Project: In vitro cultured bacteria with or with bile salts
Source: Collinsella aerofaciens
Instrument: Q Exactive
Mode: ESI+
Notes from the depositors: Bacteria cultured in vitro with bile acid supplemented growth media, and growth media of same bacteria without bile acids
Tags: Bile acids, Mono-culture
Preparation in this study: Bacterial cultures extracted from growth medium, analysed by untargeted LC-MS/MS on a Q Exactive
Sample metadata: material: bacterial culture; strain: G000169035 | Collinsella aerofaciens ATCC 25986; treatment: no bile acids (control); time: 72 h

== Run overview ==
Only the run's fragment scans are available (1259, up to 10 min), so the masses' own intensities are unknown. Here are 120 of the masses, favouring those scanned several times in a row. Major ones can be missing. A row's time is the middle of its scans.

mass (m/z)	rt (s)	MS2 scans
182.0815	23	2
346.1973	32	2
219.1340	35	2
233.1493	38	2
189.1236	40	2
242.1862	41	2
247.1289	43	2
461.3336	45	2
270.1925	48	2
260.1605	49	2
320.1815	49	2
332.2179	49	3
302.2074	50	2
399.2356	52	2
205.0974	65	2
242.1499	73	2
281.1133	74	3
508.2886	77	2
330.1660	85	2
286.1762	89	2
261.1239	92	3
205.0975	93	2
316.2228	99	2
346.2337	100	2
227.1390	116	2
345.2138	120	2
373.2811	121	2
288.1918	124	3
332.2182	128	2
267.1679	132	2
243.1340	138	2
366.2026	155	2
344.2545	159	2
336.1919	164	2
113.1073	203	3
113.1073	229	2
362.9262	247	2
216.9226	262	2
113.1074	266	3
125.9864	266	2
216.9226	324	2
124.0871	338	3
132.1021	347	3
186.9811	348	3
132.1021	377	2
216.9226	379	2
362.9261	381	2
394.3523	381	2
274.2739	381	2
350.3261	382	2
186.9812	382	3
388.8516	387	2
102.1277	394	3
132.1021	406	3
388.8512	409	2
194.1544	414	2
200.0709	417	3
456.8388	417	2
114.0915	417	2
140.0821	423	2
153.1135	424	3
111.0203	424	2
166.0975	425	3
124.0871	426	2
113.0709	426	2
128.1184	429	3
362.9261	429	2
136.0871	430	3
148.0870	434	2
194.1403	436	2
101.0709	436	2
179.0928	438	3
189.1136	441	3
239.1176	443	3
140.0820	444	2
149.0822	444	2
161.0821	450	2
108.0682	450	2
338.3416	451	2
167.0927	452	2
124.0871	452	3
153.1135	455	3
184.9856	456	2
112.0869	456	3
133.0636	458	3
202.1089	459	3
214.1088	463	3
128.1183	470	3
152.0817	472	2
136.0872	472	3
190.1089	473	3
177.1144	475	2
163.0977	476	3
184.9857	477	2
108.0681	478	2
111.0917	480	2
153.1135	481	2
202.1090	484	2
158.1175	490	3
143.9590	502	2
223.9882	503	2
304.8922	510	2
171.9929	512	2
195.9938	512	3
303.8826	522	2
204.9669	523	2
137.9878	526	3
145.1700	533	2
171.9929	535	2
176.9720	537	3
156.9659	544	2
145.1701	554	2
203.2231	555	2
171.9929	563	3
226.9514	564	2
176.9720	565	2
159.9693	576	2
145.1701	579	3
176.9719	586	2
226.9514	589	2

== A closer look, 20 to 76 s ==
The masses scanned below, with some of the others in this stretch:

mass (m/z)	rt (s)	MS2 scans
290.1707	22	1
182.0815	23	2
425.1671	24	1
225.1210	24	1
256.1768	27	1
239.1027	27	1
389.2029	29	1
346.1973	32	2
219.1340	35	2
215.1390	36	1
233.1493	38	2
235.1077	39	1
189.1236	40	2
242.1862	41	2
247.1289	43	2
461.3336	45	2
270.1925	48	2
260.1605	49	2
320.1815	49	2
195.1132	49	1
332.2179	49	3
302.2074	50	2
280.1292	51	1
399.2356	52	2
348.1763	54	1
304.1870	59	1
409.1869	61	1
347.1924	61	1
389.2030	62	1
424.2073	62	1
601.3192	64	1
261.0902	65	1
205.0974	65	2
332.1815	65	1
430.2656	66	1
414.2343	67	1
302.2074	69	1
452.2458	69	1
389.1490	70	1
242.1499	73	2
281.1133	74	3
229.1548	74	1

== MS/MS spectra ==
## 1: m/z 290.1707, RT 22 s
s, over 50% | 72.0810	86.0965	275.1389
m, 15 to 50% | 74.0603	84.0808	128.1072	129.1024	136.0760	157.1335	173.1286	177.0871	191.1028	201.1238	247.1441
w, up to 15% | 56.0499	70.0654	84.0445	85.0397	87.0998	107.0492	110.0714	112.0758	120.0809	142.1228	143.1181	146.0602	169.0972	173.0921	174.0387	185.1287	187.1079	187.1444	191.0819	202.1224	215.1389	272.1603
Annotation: Likely formula C12H23N3O5 ([M+H]+, ion C12H24N3O5+).
Candidates for C12H23N3O5 [M+H]+, with the chance of each: Thr-Val-Ala, CC(NC(=O)C(NC(=O)C(N)C(C)O)C(C)C)C(=O)O, p=7% | Leu-Ala-Ser, CC(C)CC(N)C(=O)NC(C)C(=O)NC(CO)C(=O)O, p=6% | Ile-Ala-Ser, CCC(C)C(N)C(=O)NC(C)C(=O)NC(CO)C(=O)O, p=4% | something else, p=83%
Fragment ions: m/z 56.0499 C3H6N+ | m/z 70.0654 C4H8N+ | m/z 72.0810 C4H10N+ | m/z 74.0603 C3H8NO+ | m/z 84.0445 C4H6NO+ | m/z 84.0808 C5H10N+ | m/z 85.0397 C3H5N2O+ | m/z 86.0965 C5H12N+ | m/z 107.0492 C7H7O+ | m/z 110.0714 C5H8N3+ | m/z 112.0758 C6H10NO+ | m/z 120.0809 C8H10N+ | m/z 128.1072 C7H14NO+ | m/z 129.1024 C6H13N2O+ | m/z 136.0760 C8H10NO+ | m/z 142.1228 C8H16NO+ | m/z 143.1181 C7H15N2O+ | m/z 146.0602 C9H8NO+ | m/z 157.1335 C8H17N2O+ | m/z 169.0972 C8H13N2O2+ | m/z 173.0921 C7H13N2O3+ | m/z 173.1286 C8H17N2O2+ | m/z 177.0871 C6H13N2O4+ | m/z 185.1287 C9H17N2O2+ | m/z 187.1079 C8H15N2O3+ | m/z 187.1444 C9H19N2O2+ | m/z 191.0819 C10H11N2O2+ | m/z 191.1028 C7H15N2O4+ (loss of C5H9NO) | m/z 201.1238 C9H17N2O3+ (loss of C3H7NO2) | m/z 215.1389 C10H19N2O3+ (loss of C2H5NO2) | m/z 272.1603 C12H22N3O4+ (loss of H2O)

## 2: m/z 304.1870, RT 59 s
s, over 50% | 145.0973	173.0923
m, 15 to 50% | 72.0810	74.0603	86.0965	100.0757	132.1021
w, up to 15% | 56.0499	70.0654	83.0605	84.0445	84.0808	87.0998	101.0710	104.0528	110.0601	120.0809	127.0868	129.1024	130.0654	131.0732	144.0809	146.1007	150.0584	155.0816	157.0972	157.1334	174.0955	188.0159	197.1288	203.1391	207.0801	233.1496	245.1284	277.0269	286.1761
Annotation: Likely formula C13H25N3O5 ([M+H]+, ion C13H26N3O5+).
Candidates for C13H25N3O5 [M+H]+, with the chance of each: Thr-Ala-Ile, CCC(C)C(NC(=O)C(C)NC(=O)C(N)C(C)O)C(=O)O, p=9% | Thr-Ala-Leu, CC(C)CC(NC(=O)C(C)NC(=O)C(N)C(C)O)C(=O)O, p=5% | Ala-Thr-Ile, CCC(C)C(NC(=O)C(NC(=O)C(C)N)C(C)O)C(=O)O, p=3% | something else, p=83%
Fragment ions: m/z 56.0499 C3H6N+ | m/z 72.0810 C4H10N+ | m/z 74.0603 C3H8NO+ | m/z 83.0605 C4H7N2+ | m/z 84.0445 C4H6NO+ | m/z 84.0808 C5H10N+ | m/z 86.0965 C5H12N+ | m/z 100.0757 C5H10NO+ | m/z 101.0710 C4H9N2O+ | m/z 110.0601 C6H8NO+ | m/z 127.0868 C6H11N2O+ | m/z 129.1024 C6H13N2O+ | m/z 130.0654 C9H8N+ | m/z 132.1021 C6H14NO2+ | m/z 144.0809 C10H10N+ | m/z 145.0973 C6H13N2O2+ | m/z 157.0972 C7H13N2O2+ | m/z 173.0923 C7H13N2O3+ | m/z 203.1391 C9H19N2O3+ | m/z 233.1496 C10H21N2O4+ (loss of C3H5NO)

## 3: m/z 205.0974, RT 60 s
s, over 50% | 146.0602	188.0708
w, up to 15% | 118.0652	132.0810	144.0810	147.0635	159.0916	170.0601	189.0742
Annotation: Tryptophan, C11H12N2O2, [M+H]+, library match (level 2). SMILES c1cccc2[nH]cc(CC(N)C(=O)O)c12 Ambiguous: O=C(O)CNCc1c[nH]c2ccccc12 fits too. Belongs to Indoles and derivatives.
Fragment ions: m/z 118.0652 C8H8N+ (loss of C3H5NO2) | m/z 132.0810 C9H10N+ (loss of C2H3NO2) | m/z 144.0810 C10H10N+ (loss of CH3NO2) | m/z 146.0602 C9H8NO+ (loss of C2H5NO) | m/z 159.0916 C10H11N2+ (loss of CH2O2) | m/z 170.0601 C11H8NO+ (loss of H2O + NH3) | m/z 188.0708 C11H10NO2+ (loss of NH3)

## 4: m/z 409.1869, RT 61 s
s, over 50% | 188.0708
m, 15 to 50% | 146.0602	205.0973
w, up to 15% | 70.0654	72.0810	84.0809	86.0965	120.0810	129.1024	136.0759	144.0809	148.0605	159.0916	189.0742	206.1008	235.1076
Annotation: Comes out with scan 3, and the two masses fit one molecule, C11H12N2O2, as [M+H]+ there and [2M+H]+ here. So this ion is probably C22H25N4O4+.
Fragment ions: m/z 86.0965 C5H12N+ | m/z 120.0810 C8H10N+ | m/z 146.0602 C9H8NO+ | m/z 188.0708 C11H10NO2+ | m/z 205.0973 C11H13N2O2+ | m/z 235.1076 C12H15N2O3+

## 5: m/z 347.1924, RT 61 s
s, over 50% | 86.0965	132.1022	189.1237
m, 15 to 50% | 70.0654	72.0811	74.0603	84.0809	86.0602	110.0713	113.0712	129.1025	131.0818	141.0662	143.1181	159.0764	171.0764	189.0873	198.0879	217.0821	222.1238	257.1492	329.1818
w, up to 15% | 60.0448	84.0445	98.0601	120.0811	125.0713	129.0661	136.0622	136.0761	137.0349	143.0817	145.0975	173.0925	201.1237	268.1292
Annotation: Likely formula C14H26N4O6 ([M+H]+, ion C14H27N4O6+). Likely class: Polypeptides.
Fragment ions: m/z 60.0448 C2H6NO+ | m/z 70.0654 C4H8N+ | m/z 72.0811 C4H10N+ | m/z 74.0603 C3H8NO+ | m/z 84.0445 C4H6NO+ | m/z 84.0809 C5H10N+ | m/z 86.0602 C4H8NO+ | m/z 86.0965 C5H12N+ | m/z 98.0601 C5H8NO+ | m/z 110.0713 C5H8N3+ | m/z 113.0712 C5H9N2O+ | m/z 120.0811 C8H10N+ | m/z 125.0713 C6H9N2O+ | m/z 129.0661 C5H9N2O2+ | m/z 129.1025 C6H13N2O+ | m/z 131.0818 C5H11N2O2+ | m/z 132.1022 C6H14NO2+ | m/z 136.0761 C8H10NO+ | m/z 137.0349 C6H5N2O2+ | m/z 141.0662 C6H9N2O2+ | m/z 143.0817 C6H11N2O2+ | m/z 143.1181 C7H15N2O+ | m/z 145.0975 C6H13N2O2+ | m/z 159.0764 C6H11N2O3+ | m/z 171.0764 C7H11N2O3+ | m/z 173.0925 C7H13N2O3+ | m/z 189.0873 C7H13N2O4+ | m/z 189.1237 C8H17N2O3+ | m/z 198.0879 C8H12N3O3+ | m/z 201.1237 C9H17N2O3+ | m/z 217.0821 C8H13N2O5+ | m/z 222.1238 C11H16N3O2+ | m/z 257.1492 C12H21N2O4+ (loss of C2H6N2O2) | m/z 268.1292 C12H18N3O4+ | m/z 329.1818 C14H25N4O5+ (loss of H2O)

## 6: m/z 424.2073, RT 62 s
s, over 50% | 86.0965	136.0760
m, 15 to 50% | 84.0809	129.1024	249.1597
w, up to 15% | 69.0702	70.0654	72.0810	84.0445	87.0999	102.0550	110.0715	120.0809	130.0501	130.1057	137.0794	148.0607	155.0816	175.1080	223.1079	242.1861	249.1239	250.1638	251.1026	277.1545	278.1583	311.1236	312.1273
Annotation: Likely formula C20H29N3O7 ([M+H]+, ion C20H30N3O7+). Likely class: Polypeptides.
Candidates for C20H29N3O7 [M+H]+, with the chance of each: Ile-Tyr-Glu, CCC(C)C(N)C(=O)NC(Cc1ccc(O)cc1)C(=O)NC(CCC(=O)O)C(=O)O, p=43% | Leu-Tyr-Glu, CC(C)CC(N)C(=O)NC(Cc1ccc(O)cc1)C(=O)NC(CCC(=O)O)C(=O)O, p=7% | something else, p=50%
Fragment ions: m/z 70.0654 C4H8N+ | m/z 72.0810 C4H10N+ | m/z 84.0445 C4H6NO+ | m/z 84.0809 C5H10N+ | m/z 86.0965 C5H12N+ | m/z 120.0809 C8H10N+ | m/z 129.1024 C6H13N2O+ | m/z 136.0760 C8H10NO+ | m/z 148.0607 C5H10NO4+ | m/z 223.1079 C11H15N2O3+ | m/z 249.1597 C14H21N2O2+ | m/z 277.1545 C15H21N2O3+ | m/z 311.1236 C14H19N2O6+

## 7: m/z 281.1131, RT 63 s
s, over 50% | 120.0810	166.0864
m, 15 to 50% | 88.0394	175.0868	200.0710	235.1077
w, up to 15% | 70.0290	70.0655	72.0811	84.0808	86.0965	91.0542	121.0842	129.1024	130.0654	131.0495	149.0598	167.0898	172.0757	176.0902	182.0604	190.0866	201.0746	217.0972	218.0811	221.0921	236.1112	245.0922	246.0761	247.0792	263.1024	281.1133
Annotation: Level 2: Asp-Phe | C13H16N2O5 | [M+H]+ | C(Cc1ccccc1)(N=C(O)C(N)CC(=O)O)C(=O)O. Class: Organic acids and derivatives / Carboxylic acids and derivatives.
Fragment ions: m/z 70.0290 C3H4NO+ | m/z 88.0394 C3H6NO2+ | m/z 91.0542 C7H7+ benzyl/tropylium | m/z 120.0810 C8H10N+ phenylalanine immonium | m/z 130.0654 C9H8N+ | m/z 131.0495 C9H7O+ | m/z 149.0598 C9H9O2+ (*C(Cc1ccccc1)C(=O)O) | m/z 166.0864 C9H12NO2+ | m/z 172.0757 C11H10NO+ | m/z 175.0868 C10H11N2O+ | m/z 182.0604 C12H8NO+ | m/z 190.0866 C11H12NO2+ (loss of C2H5NO3) | m/z 200.0710 C12H10NO2+ | m/z 217.0972 C12H13N2O2+ (loss of CH2O2 + H2O) | m/z 218.0811 C12H12NO3+ (loss of CH5NO2) | m/z 221.0921 C11H13N2O3+ (*C(N)C(O)=NC(Cc1ccccc1)C(=O)O) | m/z 235.1077 C12H15N2O3+ (loss of CH2O2) | m/z 245.0922 C13H13N2O3+ (loss of 2 H2O) | m/z 246.0761 C13H12NO4+ (loss of H2O + NH3) | m/z 263.1024 C13H15N2O4+ (loss of H2O) | m/z 281.1133 C13H17N2O5+ precursor

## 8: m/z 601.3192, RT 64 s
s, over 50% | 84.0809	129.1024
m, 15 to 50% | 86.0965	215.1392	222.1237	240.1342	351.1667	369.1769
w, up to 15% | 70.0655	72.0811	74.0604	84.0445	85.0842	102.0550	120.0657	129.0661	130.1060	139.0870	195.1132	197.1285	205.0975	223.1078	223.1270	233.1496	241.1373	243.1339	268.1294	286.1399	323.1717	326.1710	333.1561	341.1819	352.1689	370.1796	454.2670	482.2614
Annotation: Likely formula C26H44N6O10 ([M+H]+, ion C26H45N6O10+). Likely class: Polypeptides.
Candidates for C26H44N6O10 [M+H]+, with the chance of each: CCC(C)C(NC(=O)C(CCC(=O)O)NC(=O)C(CCCCN)NC(=O)C1CCC(=O)N1)C(=O)NC(C(=O)O)C(C)O (in silico), p=12% | something else, p=88%
Fragment ions: m/z 70.0655 C4H8N+ | m/z 72.0811 C4H10N+ | m/z 84.0445 C4H6NO+ | m/z 84.0809 C5H10N+ | m/z 86.0965 C5H12N+ | m/z 102.0550 C4H8NO2+ | m/z 120.0657 C4H10NO3+ | m/z 129.0661 C5H9N2O2+ | m/z 129.1024 C6H13N2O+ | m/z 139.0870 C7H11N2O+ | m/z 195.1132 C10H15N2O2+ | m/z 197.1285 C10H17N2O2+ | m/z 205.0975 C11H13N2O2+ | m/z 215.1392 C10H19N2O3+ | m/z 222.1237 C11H16N3O2+ | m/z 223.1078 C11H15N2O3+ | m/z 240.1342 C11H18N3O3+ | m/z 286.1399 C12H20N3O5+ | m/z 323.1717 C15H23N4O4+ | m/z 351.1667 C16H23N4O5+ | m/z 454.2670 C21H36N5O6+ | m/z 482.2614 C22H36N5O7+

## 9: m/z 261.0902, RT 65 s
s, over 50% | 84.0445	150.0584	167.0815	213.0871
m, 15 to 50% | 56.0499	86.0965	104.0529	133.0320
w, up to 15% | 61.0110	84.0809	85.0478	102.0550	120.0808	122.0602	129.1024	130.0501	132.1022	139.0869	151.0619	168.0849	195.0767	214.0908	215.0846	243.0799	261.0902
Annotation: [M+H]+, C10H16N2O4S, CSCCC(NC(=O)C1CCC(=O)N1)C(=O)O, PyroGlu-Met [level 2]. Class: Organic acids and derivatives > Carboxylic acids and derivatives.
Fragment ions: m/z 84.0445 C4H6NO+ (*C1CCC(=O)N1) | m/z 84.0809 C5H10N+ | m/z 86.0965 C5H12N+ | m/z 102.0550 C4H8NO2+ | m/z 104.0529 C4H10NS+ | m/z 120.0808 C8H10N+ | m/z 122.0602 C7H8NO+ | m/z 129.1024 C6H13N2O+ | m/z 130.0501 C5H8NO3+ | m/z 132.1022 C6H14NO2+ | m/z 133.0320 C5H9O2S+ (*C(CCSC)C(=O)O) | m/z 139.0869 C7H11N2O+ | m/z 150.0584 C5H12NO2S+ (*NC(CCSC)C(=O)O) | m/z 167.0815 C8H11N2O2+ (loss of C2H6O2S) | m/z 195.0767 C9H11N2O3+ | m/z 213.0871 C9H13N2O4+ (loss of CH4S) | m/z 215.0846 C9H15N2O2S+ (loss of CH2O2) | m/z 243.0799 C10H15N2O3S+ (loss of H2O) | m/z 261.0902 C10H17N2O4S+ precursor

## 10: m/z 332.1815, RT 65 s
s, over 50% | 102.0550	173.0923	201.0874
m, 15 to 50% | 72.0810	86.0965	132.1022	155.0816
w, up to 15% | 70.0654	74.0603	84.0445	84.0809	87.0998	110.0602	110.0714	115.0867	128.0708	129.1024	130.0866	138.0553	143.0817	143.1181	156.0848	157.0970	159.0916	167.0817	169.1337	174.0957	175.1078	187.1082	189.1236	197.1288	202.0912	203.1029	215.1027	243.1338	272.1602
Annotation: Likely formula C14H25N3O6 ([M+H]+, ion C14H26N3O6+).
Fragment ions: m/z 70.0654 C4H8N+ | m/z 72.0810 C4H10N+ | m/z 74.0603 C3H8NO+ | m/z 84.0445 C4H6NO+ | m/z 84.0809 C5H10N+ | m/z 86.0965 C5H12N+ | m/z 102.0550 C4H8NO2+ | m/z 110.0602 C6H8NO+ | m/z 115.0867 C5H11N2O+ | m/z 129.1024 C6H13N2O+ | m/z 130.0866 C6H12NO2+ | m/z 132.1022 C6H14NO2+ | m/z 138.0553 C7H8NO2+ | m/z 143.0817 C6H11N2O2+ | m/z 143.1181 C7H15N2O+ | m/z 155.0816 C7H11N2O2+ | m/z 157.0970 C7H13N2O2+ | m/z 159.0916 C10H11N2+ | m/z 173.0923 C7H13N2O3+ | m/z 175.1078 C7H15N2O3+ | m/z 187.1082 C8H15N2O3+ | m/z 189.1236 C8H17N2O3+ | m/z 197.1288 C10H17N2O2+ | m/z 201.0874 C8H13N2O4+ | m/z 203.1029 C8H15N2O4+ | m/z 243.1338 C11H19N2O4+ (loss of C3H7NO2)

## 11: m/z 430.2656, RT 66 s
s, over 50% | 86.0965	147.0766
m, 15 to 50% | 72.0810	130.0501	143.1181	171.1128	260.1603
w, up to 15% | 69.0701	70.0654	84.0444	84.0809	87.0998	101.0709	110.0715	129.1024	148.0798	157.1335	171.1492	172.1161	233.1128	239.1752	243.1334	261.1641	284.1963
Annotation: Likely formula C19H35N5O6 ([M+H]+, ion C19H36N5O6+).
Fragment ions: m/z 70.0654 C4H8N+ | m/z 72.0810 C4H10N+ | m/z 84.0444 C4H6NO+ | m/z 84.0809 C5H10N+ | m/z 86.0965 C5H12N+ | m/z 129.1024 C6H13N2O+ | m/z 130.0501 C5H8NO3+ | m/z 143.1181 C7H15N2O+ | m/z 147.0766 C5H11N2O3+ | m/z 157.1335 C8H17N2O+ | m/z 171.1128 C8H15N2O2+ | m/z 239.1752 C13H23N2O2+ | m/z 260.1603 C11H22N3O4+

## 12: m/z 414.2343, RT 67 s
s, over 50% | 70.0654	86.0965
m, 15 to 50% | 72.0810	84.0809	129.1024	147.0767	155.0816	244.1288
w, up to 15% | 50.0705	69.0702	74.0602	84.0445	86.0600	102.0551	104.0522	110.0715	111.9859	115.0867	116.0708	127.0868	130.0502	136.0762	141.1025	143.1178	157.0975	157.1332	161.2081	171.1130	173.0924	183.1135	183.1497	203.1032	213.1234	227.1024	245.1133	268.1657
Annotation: Likely formula C18H31N5O6 ([M+H]+, ion C18H32N5O6+). Likely class: Polypeptides.
Fragment ions: m/z 70.0654 C4H8N+ | m/z 72.0810 C4H10N+ | m/z 84.0445 C4H6NO+ | m/z 84.0809 C5H10N+ | m/z 86.0965 C5H12N+ | m/z 110.0715 C5H8N3+ | m/z 115.0867 C5H11N2O+ | m/z 116.0708 C5H10NO2+ | m/z 127.0868 C6H11N2O+ | m/z 129.1024 C6H13N2O+ | m/z 130.0502 C5H8NO3+ | m/z 147.0767 C5H11N2O3+ | m/z 155.0816 C7H11N2O2+ | m/z 173.0924 C7H13N2O3+ | m/z 203.1032 C8H15N2O4+ | m/z 244.1288 C10H18N3O4+ | m/z 245.1133 C10H17N2O5+ | m/z 268.1657 C13H22N3O3+

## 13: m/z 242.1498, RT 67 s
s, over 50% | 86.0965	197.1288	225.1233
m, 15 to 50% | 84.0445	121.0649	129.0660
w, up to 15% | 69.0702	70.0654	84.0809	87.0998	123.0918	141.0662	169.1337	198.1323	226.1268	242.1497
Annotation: The ion is C11H20N3O3+. Likely class: Carboxylic acids and derivatives.
Fragment ions: m/z 69.0702 C5H9+ | m/z 84.0445 C4H6NO+ | m/z 86.0965 C5H12N+ | m/z 121.0649 C8H9O+ | m/z 129.0660 C5H9N2O2+ | m/z 169.1337 C9H17N2O+ (loss of C2H3NO2) | m/z 197.1288 C10H17N2O2+ (loss of CH3NO) | m/z 225.1233 C11H17N2O3+ (loss of NH3) | m/z 242.1497 C11H20N3O3+ precursor

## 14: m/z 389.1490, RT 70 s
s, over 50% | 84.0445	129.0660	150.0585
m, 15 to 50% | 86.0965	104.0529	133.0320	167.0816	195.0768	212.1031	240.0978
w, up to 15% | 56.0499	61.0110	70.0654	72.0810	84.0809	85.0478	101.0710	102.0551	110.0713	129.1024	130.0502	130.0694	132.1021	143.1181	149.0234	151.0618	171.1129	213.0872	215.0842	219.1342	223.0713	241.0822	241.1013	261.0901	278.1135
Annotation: Likely formula C15H24N4O6S ([M+H]+, ion C15H25N4O6S+).
Candidates for C15H24N4O6S [M+H]+, with the chance of each: CSCCC(NC(=O)C(CCC(N)=O)NC(=O)C1CCC(=O)N1)C(=O)O (in silico), p=21% | something else, p=79%
Fragment ions: m/z 56.0499 C3H6N+ | m/z 72.0810 C4H10N+ | m/z 84.0445 C4H6NO+ | m/z 84.0809 C5H10N+ | m/z 86.0965 C5H12N+ | m/z 102.0551 C4H8NO2+ | m/z 104.0529 C4H10NS+ | m/z 129.0660 C5H9N2O2+ | m/z 129.1024 C6H13N2O+ | m/z 132.1021 C6H14NO2+ | m/z 133.0320 C5H9O2S+ | m/z 143.1181 C7H15N2O+ | m/z 149.0234 C8H5O3+ | m/z 150.0585 C5H12NO2S+ | m/z 167.0816 C8H11N2O2+ | m/z 195.0768 C9H11N2O3+ | m/z 212.1031 C9H14N3O3+ | m/z 213.0872 C9H13N2O4+ | m/z 223.0713 C10H11N2O4+ | m/z 240.0978 C10H14N3O4+ | m/z 261.0901 C10H17N2O4S+

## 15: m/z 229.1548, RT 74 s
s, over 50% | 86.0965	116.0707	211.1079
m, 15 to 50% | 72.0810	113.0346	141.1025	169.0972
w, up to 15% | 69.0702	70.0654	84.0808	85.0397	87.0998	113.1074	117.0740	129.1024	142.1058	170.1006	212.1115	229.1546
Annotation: Likely formula C11H20N2O3 ([M+H]+, ion C11H21N2O3+).
Fragment ions: m/z 70.0654 C4H8N+ | m/z 72.0810 C4H10N+ | m/z 85.0397 C3H5N2O+ | m/z 86.0965 C5H12N+ | m/z 113.0346 C4H5N2O2+ | m/z 113.1074 C6H13N2+ | m/z 116.0707 C5H10NO2+ | m/z 141.1025 C7H13N2O+ (loss of C4H8O2) | m/z 169.0972 C8H13N2O2+ (loss of C3H8O) | m/z 229.1546 C11H21N2O3+ precursor

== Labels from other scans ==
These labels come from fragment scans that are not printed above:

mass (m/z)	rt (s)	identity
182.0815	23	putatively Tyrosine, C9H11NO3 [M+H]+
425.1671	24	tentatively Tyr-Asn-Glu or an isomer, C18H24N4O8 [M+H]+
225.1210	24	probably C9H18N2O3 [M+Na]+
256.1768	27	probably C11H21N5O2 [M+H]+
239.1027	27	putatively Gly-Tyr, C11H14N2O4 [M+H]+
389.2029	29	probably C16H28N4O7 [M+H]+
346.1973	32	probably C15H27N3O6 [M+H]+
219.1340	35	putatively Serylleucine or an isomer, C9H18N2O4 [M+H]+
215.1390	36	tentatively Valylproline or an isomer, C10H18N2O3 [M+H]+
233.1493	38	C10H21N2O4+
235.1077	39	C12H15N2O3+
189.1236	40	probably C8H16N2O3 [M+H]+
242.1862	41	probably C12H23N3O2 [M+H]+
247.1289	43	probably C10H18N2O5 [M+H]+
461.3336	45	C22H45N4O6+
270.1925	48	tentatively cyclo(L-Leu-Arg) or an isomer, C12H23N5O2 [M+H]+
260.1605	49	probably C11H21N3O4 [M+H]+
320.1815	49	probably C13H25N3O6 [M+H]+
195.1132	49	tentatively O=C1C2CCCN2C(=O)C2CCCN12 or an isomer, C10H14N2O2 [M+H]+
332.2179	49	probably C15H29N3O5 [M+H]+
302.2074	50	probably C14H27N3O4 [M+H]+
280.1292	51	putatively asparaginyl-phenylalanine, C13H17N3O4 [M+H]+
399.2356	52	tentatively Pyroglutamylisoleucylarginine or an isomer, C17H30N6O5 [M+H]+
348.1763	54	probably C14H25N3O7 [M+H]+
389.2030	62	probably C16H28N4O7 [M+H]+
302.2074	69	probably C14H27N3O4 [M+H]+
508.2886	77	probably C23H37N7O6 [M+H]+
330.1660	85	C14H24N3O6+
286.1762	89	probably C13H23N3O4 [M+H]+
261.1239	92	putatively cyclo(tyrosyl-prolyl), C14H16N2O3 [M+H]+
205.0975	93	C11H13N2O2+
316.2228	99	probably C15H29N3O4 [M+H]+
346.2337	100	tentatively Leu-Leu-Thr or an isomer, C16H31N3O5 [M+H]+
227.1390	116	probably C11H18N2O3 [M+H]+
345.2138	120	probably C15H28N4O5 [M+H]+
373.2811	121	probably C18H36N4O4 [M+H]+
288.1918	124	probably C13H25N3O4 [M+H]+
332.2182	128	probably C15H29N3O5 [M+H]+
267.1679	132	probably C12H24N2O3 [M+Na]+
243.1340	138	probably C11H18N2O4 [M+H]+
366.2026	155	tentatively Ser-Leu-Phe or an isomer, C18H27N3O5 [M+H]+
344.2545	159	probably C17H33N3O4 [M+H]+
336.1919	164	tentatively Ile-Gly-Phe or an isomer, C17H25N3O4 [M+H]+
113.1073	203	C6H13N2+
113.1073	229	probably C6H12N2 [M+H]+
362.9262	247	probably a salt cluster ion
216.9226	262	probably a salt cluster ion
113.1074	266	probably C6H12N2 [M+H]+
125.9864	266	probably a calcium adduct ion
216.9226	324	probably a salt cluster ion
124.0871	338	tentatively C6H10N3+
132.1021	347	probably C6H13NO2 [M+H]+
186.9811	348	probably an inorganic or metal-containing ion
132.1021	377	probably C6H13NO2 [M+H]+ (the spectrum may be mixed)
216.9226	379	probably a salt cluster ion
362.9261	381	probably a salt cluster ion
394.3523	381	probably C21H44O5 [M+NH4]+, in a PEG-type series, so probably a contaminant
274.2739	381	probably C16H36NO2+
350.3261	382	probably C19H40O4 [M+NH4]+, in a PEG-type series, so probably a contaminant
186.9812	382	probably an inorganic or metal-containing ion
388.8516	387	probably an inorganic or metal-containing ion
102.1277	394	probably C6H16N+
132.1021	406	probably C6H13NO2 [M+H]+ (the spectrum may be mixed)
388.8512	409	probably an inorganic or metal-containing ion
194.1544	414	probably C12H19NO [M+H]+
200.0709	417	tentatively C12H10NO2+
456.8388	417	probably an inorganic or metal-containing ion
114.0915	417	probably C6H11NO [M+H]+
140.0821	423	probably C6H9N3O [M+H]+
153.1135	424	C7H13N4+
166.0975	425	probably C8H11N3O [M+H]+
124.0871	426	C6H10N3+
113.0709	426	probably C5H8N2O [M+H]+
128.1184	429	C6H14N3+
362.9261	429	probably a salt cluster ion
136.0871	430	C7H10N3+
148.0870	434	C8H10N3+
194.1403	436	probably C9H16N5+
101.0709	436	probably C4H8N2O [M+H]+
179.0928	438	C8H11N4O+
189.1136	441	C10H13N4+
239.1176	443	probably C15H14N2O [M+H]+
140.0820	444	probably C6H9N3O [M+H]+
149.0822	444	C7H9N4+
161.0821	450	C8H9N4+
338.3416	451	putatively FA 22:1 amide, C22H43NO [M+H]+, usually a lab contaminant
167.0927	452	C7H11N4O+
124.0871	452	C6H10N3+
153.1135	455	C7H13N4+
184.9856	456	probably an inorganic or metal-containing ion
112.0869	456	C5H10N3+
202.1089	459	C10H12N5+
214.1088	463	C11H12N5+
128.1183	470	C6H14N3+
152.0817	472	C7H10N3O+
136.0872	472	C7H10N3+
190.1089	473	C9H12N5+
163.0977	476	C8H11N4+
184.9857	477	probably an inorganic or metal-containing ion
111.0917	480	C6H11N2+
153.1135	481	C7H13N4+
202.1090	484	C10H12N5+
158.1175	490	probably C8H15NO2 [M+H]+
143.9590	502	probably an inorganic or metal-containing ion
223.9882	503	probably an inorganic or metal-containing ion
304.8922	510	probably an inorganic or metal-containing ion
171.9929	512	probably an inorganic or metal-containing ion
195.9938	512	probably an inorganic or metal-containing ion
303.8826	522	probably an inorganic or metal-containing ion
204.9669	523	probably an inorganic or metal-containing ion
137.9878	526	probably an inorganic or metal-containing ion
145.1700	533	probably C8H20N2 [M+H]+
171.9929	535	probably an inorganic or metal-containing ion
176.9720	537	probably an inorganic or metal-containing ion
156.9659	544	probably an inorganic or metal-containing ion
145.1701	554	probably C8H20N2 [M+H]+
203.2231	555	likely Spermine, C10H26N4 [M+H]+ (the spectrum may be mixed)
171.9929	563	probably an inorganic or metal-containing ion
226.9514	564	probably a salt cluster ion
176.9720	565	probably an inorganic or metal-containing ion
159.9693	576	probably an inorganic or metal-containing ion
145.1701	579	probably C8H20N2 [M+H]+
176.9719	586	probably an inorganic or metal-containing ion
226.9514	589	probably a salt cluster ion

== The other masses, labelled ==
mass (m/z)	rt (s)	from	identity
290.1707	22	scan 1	probably C12H23N3O5 [M+H]+
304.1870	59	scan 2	probably C13H25N3O5 [M+H]+
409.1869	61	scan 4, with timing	probably [2M+H]+ of the molecule that gives 205.0974 (putatively Tryptophan or an isomer)
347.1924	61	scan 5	probably C14H26N4O6 [M+H]+
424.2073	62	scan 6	probably C20H29N3O7 [M+H]+
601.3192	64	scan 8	probably C26H44N6O10 [M+H]+
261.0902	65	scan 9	putatively PyroGlu-Met, C10H16N2O4S [M+H]+
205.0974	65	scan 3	putatively Tryptophan or an isomer, C11H12N2O2 [M+H]+
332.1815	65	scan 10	probably C14H25N3O6 [M+H]+
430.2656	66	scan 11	probably C19H35N5O6 [M+H]+
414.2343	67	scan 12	probably C18H31N5O6 [M+H]+
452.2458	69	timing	probably [M+Na]+ of the molecule that gives 430.2656 (C19H35N5O6)
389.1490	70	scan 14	probably C15H24N4O6S [M+H]+
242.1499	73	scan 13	C11H20N3O3+
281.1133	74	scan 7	putatively Asp-Phe, C13H16N2O5 [M+H]+
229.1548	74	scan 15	probably C11H20N2O3 [M+H]+
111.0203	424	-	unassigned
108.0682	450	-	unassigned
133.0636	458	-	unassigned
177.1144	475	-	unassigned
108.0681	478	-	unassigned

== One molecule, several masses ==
- At 65 s, 2 masses probably come from one molecule, putatively Tryptophan or an isomer (C11H12N2O2): 205.0974 [M+H]+ and 409.1869 [2M+H]+.
- At 66 s, 2 masses probably come from one molecule, C19H35N5O6: 430.2656 [M+H]+ and 452.2458 [M+Na]+.